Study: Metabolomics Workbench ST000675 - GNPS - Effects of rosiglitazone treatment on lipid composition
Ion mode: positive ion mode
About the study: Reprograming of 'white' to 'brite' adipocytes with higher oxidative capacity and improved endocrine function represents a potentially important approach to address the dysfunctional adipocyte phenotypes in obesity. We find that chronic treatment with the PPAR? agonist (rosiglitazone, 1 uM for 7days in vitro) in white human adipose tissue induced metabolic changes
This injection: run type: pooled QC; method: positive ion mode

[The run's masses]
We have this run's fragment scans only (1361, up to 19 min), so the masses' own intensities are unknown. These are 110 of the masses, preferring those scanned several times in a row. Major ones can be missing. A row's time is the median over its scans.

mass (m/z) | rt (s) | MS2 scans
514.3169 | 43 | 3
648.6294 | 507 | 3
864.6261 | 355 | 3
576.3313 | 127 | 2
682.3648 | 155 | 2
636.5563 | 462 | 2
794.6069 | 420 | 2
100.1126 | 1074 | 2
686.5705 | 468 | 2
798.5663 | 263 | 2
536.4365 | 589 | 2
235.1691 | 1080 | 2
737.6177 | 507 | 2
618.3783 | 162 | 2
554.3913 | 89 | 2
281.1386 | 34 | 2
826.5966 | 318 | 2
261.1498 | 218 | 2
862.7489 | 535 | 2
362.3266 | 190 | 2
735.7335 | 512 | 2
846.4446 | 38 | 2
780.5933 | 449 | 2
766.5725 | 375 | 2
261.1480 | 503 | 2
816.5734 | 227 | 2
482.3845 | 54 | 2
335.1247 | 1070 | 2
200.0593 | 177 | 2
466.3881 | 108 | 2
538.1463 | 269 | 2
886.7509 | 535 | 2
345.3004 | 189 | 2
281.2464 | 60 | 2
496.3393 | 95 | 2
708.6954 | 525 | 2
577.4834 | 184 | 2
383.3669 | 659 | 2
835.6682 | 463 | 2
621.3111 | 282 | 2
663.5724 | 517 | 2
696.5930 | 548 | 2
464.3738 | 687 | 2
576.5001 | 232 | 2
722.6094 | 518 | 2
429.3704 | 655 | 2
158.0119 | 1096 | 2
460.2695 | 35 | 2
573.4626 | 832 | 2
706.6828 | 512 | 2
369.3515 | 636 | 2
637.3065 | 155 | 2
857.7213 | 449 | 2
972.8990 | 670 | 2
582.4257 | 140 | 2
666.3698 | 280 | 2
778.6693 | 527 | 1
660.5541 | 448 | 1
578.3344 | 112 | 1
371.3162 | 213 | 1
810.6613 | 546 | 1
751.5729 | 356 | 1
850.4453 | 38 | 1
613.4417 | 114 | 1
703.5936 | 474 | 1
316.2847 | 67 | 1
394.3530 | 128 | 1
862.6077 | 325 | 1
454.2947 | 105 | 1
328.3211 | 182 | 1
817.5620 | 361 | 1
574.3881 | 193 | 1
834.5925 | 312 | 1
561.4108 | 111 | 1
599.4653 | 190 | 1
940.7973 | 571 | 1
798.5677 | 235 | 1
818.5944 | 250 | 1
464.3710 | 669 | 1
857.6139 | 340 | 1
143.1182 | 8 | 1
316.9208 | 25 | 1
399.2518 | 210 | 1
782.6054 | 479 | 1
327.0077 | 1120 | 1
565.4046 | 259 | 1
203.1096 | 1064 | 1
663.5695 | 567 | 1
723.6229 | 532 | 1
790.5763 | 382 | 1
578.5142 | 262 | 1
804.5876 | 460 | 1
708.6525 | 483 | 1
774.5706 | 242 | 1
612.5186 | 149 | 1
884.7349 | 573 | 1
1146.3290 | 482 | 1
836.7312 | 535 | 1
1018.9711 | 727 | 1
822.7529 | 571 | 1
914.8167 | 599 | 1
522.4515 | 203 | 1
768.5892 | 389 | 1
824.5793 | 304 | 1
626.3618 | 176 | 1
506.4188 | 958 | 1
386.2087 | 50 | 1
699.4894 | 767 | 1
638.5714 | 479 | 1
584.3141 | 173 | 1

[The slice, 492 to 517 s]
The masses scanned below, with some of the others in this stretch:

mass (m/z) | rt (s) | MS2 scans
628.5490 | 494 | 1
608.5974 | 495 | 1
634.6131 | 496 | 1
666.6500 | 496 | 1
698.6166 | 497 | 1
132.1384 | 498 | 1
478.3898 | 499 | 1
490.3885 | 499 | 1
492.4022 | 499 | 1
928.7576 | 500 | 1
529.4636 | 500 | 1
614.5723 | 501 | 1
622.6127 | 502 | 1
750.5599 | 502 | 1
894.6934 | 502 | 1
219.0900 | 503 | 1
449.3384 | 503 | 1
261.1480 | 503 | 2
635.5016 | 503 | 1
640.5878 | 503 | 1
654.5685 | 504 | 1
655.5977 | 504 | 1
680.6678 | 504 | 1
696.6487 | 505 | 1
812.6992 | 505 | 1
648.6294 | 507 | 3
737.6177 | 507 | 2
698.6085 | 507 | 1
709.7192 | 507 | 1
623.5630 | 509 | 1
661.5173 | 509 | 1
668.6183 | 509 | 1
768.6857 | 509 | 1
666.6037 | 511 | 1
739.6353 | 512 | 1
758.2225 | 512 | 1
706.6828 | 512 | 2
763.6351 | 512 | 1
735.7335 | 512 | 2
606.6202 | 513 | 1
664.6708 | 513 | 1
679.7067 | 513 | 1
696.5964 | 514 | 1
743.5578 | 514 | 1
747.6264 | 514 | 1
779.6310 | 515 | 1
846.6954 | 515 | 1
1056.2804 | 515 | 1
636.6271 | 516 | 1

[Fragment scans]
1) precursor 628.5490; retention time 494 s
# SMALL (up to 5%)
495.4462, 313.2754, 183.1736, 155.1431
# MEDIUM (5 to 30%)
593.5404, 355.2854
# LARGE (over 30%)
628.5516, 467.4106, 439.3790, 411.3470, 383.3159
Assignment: Ion formula C37H74NO6+; adduct and structure open. Likely class: Glycerolipids.
Peaks:
- m/z 355.2854 C21H39O4+
- m/z 383.3159 C23H43O4+
- m/z 411.3470 C25H47O4+
- m/z 439.3790 C27H51O4+
- m/z 467.4106 C29H55O4+
- m/z 628.5516 precursor

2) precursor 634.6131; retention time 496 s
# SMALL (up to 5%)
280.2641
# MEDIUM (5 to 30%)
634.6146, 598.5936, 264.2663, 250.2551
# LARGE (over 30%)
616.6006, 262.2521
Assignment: C41H80NO3+; most likely C41H79NO3 as [M+H]+. No structure assigned.
Peaks:
- m/z 250.2551 C17H32N+
- m/z 262.2521 C18H32N+
- m/z 280.2641 C18H34NO+
- m/z 598.5936 C41H76NO+
- m/z 616.6006 C41H78NO2+
- m/z 634.6146 precursor

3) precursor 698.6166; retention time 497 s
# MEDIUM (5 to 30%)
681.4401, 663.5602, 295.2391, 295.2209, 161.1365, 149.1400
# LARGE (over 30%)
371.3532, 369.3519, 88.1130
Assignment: Small ions: 149.1400 C5H17N4O+, 88.1130 C5H14N+.

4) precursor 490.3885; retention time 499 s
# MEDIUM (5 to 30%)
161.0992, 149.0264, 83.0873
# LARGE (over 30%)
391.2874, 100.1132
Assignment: Ion formula probably C30H52NO4+.
Peaks:
- m/z 100.1132 C6H14N+
- m/z 391.2874 C24H39O4+

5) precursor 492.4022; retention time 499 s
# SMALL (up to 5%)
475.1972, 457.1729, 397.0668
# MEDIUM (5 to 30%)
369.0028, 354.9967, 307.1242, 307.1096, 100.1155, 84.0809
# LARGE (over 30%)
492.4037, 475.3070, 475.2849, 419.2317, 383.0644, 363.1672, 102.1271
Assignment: Small ions: 102.1271 C6H16N+, 84.0809 C5H10N+.

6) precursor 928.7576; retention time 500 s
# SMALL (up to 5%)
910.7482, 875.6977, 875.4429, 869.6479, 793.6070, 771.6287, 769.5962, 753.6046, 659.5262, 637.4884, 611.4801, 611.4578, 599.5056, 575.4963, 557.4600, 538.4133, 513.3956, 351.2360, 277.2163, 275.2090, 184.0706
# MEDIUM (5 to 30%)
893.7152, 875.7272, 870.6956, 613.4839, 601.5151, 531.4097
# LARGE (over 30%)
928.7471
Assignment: Ion formula probably C57H102NO8+. A better scan would help confirm this.
Peaks:
- m/z 277.2163 C18H29O2+
- m/z 513.3956 C33H53O4+
- m/z 531.4097 C33H55O5+
- m/z 538.4133 C31H56NO6+
- m/z 557.4600 C36H61O4+
- m/z 575.4963 C36H65NO4+•
- m/z 599.5056 C39H67O4+
- m/z 613.4839 C39H65O5+
- m/z 659.5262 C41H71O6+
- m/z 753.6046 C48H81O6+
- m/z 769.5962 C48H81O7+
- m/z 870.6956 C54H94O8+•
- m/z 875.7272 C53H97NO8+•
- m/z 910.7482 C57H100NO7+

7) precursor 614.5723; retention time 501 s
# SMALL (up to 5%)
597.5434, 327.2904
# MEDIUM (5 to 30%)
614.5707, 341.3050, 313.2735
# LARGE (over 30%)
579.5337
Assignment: Fragments are those of a diacylglycerol. Mass fits DG 16:0_18:0, C37H72O5, as [M+NH4]+.
Peaks:
- m/z 313.2735 C19H37O3+
- m/z 327.2904 C20H39O3+
- m/z 341.3050 C21H41O3+
- m/z 579.5337 C37H71O4+
- m/z 597.5434 C37H73O5+
- m/z 614.5707 precursor

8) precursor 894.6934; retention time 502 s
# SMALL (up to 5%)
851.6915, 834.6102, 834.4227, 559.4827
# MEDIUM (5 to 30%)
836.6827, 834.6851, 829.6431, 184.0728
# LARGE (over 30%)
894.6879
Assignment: Level 3: PC 44:4 | C52H96NO8P | [M+H]+. Sum composition; the individual chains are not resolved.
Peaks:
- m/z 184.0728 C5H15NO4P+
- m/z 851.6915 C51H96O7P+
- m/z 894.6879 precursor

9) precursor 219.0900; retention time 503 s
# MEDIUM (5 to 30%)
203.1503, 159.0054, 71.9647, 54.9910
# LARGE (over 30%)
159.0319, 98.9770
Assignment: Likely metal adduct ion.

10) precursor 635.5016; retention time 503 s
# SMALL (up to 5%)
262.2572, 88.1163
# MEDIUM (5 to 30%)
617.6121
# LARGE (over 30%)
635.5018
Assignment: Elutes with scan 7, and the two masses fit one molecule, C37H72O5, as [M+NH4]+ there and [M+K]+ here. The ion is then C37H72KO5+.

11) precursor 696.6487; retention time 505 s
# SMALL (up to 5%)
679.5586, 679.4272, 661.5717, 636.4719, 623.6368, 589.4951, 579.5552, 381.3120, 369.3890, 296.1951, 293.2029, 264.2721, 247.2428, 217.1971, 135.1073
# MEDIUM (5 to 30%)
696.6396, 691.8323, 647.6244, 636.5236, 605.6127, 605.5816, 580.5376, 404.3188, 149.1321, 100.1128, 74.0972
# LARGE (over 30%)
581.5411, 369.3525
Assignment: Ion formula probably C43H86NO5+.
Peaks:
- m/z 74.0972 C4H12N+
- m/z 100.1128 C6H14N+
- m/z 149.1321 C11H17+
- m/z 369.3525 C27H45+
- m/z 623.6368 C41H83O3+

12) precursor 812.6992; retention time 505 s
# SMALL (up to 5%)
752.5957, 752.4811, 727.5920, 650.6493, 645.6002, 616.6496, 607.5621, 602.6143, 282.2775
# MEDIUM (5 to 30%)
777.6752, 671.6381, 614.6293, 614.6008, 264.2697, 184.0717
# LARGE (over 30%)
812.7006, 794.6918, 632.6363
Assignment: C48H94NO8+; most likely C48H93NO8 as [M+H]+. No structure assigned. Likely class: Sphingolipids.
Peaks:
- m/z 264.2697 C18H34N+
- m/z 614.6293 C42H80NO+
- m/z 632.6363 C42H82NO2+
- m/z 645.6002 C39H81O6+
- m/z 650.6493 C42H84NO3+
- m/z 671.6381 C45H83O3+
- m/z 794.6918 C48H92NO7+
- m/z 812.7006 precursor

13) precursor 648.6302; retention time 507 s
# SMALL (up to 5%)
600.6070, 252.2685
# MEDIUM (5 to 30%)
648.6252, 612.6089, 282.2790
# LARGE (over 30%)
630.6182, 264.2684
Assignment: Lipid: Cer 18:1;O2/24:1 (C42H81NO3, [M+H]+).
Peaks:
- m/z 252.2685 C17H34N+
- m/z 264.2684 C18H34N+
- m/z 282.2790 C18H36NO+
- m/z 612.6089 C42H78NO+
- m/z 630.6182 C42H80NO2+
- m/z 648.6252 precursor

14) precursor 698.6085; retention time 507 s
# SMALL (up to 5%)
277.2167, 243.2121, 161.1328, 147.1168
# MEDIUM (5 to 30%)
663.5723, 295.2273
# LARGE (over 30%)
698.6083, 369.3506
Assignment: C45H80NO4+; most likely C45H76O4 as [M+NH4]+. No structure assigned.
Peaks:
- m/z 295.2273 C18H31O3+
- m/z 369.3506 C27H45+
- m/z 663.5723 C45H75O3+
- m/z 698.6083 precursor

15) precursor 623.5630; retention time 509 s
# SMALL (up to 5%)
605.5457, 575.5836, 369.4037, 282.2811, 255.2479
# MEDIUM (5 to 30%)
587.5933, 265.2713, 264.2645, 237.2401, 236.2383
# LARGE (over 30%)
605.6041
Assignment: Ion formula C39H75O5+; adduct and structure open. Some main peaks are unassigned, so the spectrum may be mixed.

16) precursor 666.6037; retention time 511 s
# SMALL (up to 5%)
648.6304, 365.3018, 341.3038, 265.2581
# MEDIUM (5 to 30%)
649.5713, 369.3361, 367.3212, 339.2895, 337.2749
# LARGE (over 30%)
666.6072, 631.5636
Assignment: C41H80NO5+; most likely C41H76O5 as [M+NH4]+. No structure assigned. Likely class: Glycerolipids.
Peaks:
- m/z 337.2749 C21H37O3+
- m/z 339.2895 C21H39O3+
- m/z 341.3038 C21H41O3+
- m/z 367.3212 C23H43O3+
- m/z 369.3361 C23H45O3+
- m/z 631.5636 C41H75O4+
- m/z 666.6072 precursor

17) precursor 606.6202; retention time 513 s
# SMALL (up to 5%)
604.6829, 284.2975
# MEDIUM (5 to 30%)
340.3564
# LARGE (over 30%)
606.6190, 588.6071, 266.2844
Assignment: Ion formula C40H80NO2+; adduct and structure open.
Peaks:
- m/z 266.2844 C18H36N+
- m/z 284.2975 C18H38NO+
- m/z 340.3564 C22H46NO+
- m/z 588.6071 C40H78NO+
- m/z 606.6190 precursor

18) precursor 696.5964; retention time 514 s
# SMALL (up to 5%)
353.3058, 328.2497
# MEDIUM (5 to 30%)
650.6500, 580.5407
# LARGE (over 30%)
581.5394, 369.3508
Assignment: Ion formula probably C45H78NO4+.
Peaks:
- m/z 369.3508 C27H45+

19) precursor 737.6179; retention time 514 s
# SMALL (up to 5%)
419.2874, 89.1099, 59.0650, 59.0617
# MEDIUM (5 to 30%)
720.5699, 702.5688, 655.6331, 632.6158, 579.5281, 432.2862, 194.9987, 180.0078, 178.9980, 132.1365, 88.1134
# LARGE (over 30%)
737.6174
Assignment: Small ions: 88.1134 C5H14N+, 59.0617 C2H7N2+.

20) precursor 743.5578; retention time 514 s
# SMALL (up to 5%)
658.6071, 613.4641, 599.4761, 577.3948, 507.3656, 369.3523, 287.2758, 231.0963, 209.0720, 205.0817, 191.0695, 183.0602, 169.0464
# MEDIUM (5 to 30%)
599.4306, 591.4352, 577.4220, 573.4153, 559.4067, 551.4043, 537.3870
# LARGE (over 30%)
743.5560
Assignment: Ion formula C47H76NaO5+; adduct and structure open. Another ion of the same compound would help confirm this.

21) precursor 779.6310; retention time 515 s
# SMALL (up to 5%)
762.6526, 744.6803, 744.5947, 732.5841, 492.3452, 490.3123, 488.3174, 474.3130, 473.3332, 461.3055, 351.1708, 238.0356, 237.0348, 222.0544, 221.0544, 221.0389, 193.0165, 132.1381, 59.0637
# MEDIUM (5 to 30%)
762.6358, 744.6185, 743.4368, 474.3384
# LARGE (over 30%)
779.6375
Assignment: Ion formula probably C49H83N2O5+. Another ion of the same compound would help confirm this.
Peaks:
- m/z 132.1381 C7H18NO+
- m/z 222.0544 C14H8NO2+
- m/z 461.3055 C26H41N2O5+
- m/z 474.3130 C27H42N2O5+•
- m/z 474.3384 C29H46O5+•
- m/z 492.3452 C32H46NO3+
- m/z 732.5841 C47H76N2O4+•
- m/z 744.5947 C49H78NO4+
- m/z 744.6185 C49H80N2O3+•
- m/z 779.6375 precursor

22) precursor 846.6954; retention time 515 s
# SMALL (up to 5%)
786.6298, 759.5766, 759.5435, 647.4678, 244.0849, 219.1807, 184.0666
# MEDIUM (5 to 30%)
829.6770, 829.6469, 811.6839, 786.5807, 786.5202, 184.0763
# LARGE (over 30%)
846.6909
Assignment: Ion formula probably C48H97NO8P+.

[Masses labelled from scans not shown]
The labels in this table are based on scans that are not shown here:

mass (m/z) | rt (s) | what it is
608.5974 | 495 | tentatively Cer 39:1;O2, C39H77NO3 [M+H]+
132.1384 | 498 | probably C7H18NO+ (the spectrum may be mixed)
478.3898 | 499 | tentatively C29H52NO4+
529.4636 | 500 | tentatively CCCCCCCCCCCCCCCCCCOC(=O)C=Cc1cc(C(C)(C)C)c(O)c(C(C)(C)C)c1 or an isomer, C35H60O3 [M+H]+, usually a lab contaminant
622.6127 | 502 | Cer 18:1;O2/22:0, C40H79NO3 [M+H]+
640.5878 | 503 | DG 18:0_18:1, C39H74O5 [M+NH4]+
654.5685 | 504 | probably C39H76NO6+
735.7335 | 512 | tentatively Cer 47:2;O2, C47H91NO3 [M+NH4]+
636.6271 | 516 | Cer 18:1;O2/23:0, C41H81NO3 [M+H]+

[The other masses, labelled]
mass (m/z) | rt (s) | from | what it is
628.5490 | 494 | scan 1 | C37H74NO6+
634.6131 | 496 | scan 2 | probably C41H79NO3 [M+H]+
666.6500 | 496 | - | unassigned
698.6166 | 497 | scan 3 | unassigned
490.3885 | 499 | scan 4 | tentatively C30H52NO4+
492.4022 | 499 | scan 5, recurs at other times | unassigned (perhaps background, or a peak's tail)
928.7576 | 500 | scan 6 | tentatively C57H102NO8+
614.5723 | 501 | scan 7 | DG 16:0_18:0, C37H72O5 [M+NH4]+
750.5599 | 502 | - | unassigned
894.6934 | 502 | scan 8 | PC 44:4, C52H96NO8P [M+H]+
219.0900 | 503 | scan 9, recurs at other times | probably a metal adduct ion (perhaps background, or a peak's tail)
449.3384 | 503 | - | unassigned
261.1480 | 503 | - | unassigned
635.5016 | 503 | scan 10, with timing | probably [M+K]+ of the molecule that gives 614.5723 (DG 16:0_18:0)
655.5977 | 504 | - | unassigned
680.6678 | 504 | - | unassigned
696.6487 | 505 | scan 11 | tentatively C43H86NO5+
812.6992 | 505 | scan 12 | probably C48H93NO8 [M+H]+
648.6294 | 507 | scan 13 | Cer 18:1;O2/24:1, C42H81NO3 [M+H]+
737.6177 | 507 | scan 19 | unassigned
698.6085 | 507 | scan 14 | probably C45H76O4 [M+NH4]+
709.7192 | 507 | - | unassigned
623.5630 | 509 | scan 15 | probably C39H75O5+ (the spectrum may be mixed)
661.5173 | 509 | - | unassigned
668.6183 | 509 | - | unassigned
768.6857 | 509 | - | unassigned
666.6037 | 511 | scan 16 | probably C41H76O5 [M+NH4]+
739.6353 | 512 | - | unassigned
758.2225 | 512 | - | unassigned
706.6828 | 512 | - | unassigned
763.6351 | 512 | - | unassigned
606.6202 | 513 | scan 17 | C40H80NO2+
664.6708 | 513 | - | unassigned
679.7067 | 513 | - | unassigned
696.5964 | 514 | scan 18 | tentatively C45H78NO4+
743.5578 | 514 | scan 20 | probably C47H76NaO5+
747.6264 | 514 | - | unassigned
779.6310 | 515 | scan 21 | tentatively C49H83N2O5+
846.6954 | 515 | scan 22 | tentatively C48H97NO8P+
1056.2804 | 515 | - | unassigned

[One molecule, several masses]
- At 501 s, 2 masses probably come from one molecule, DG 16:0_18:0 (C37H72O5): 614.5723 [M+NH4]+ and 635.5016 [M+K]+.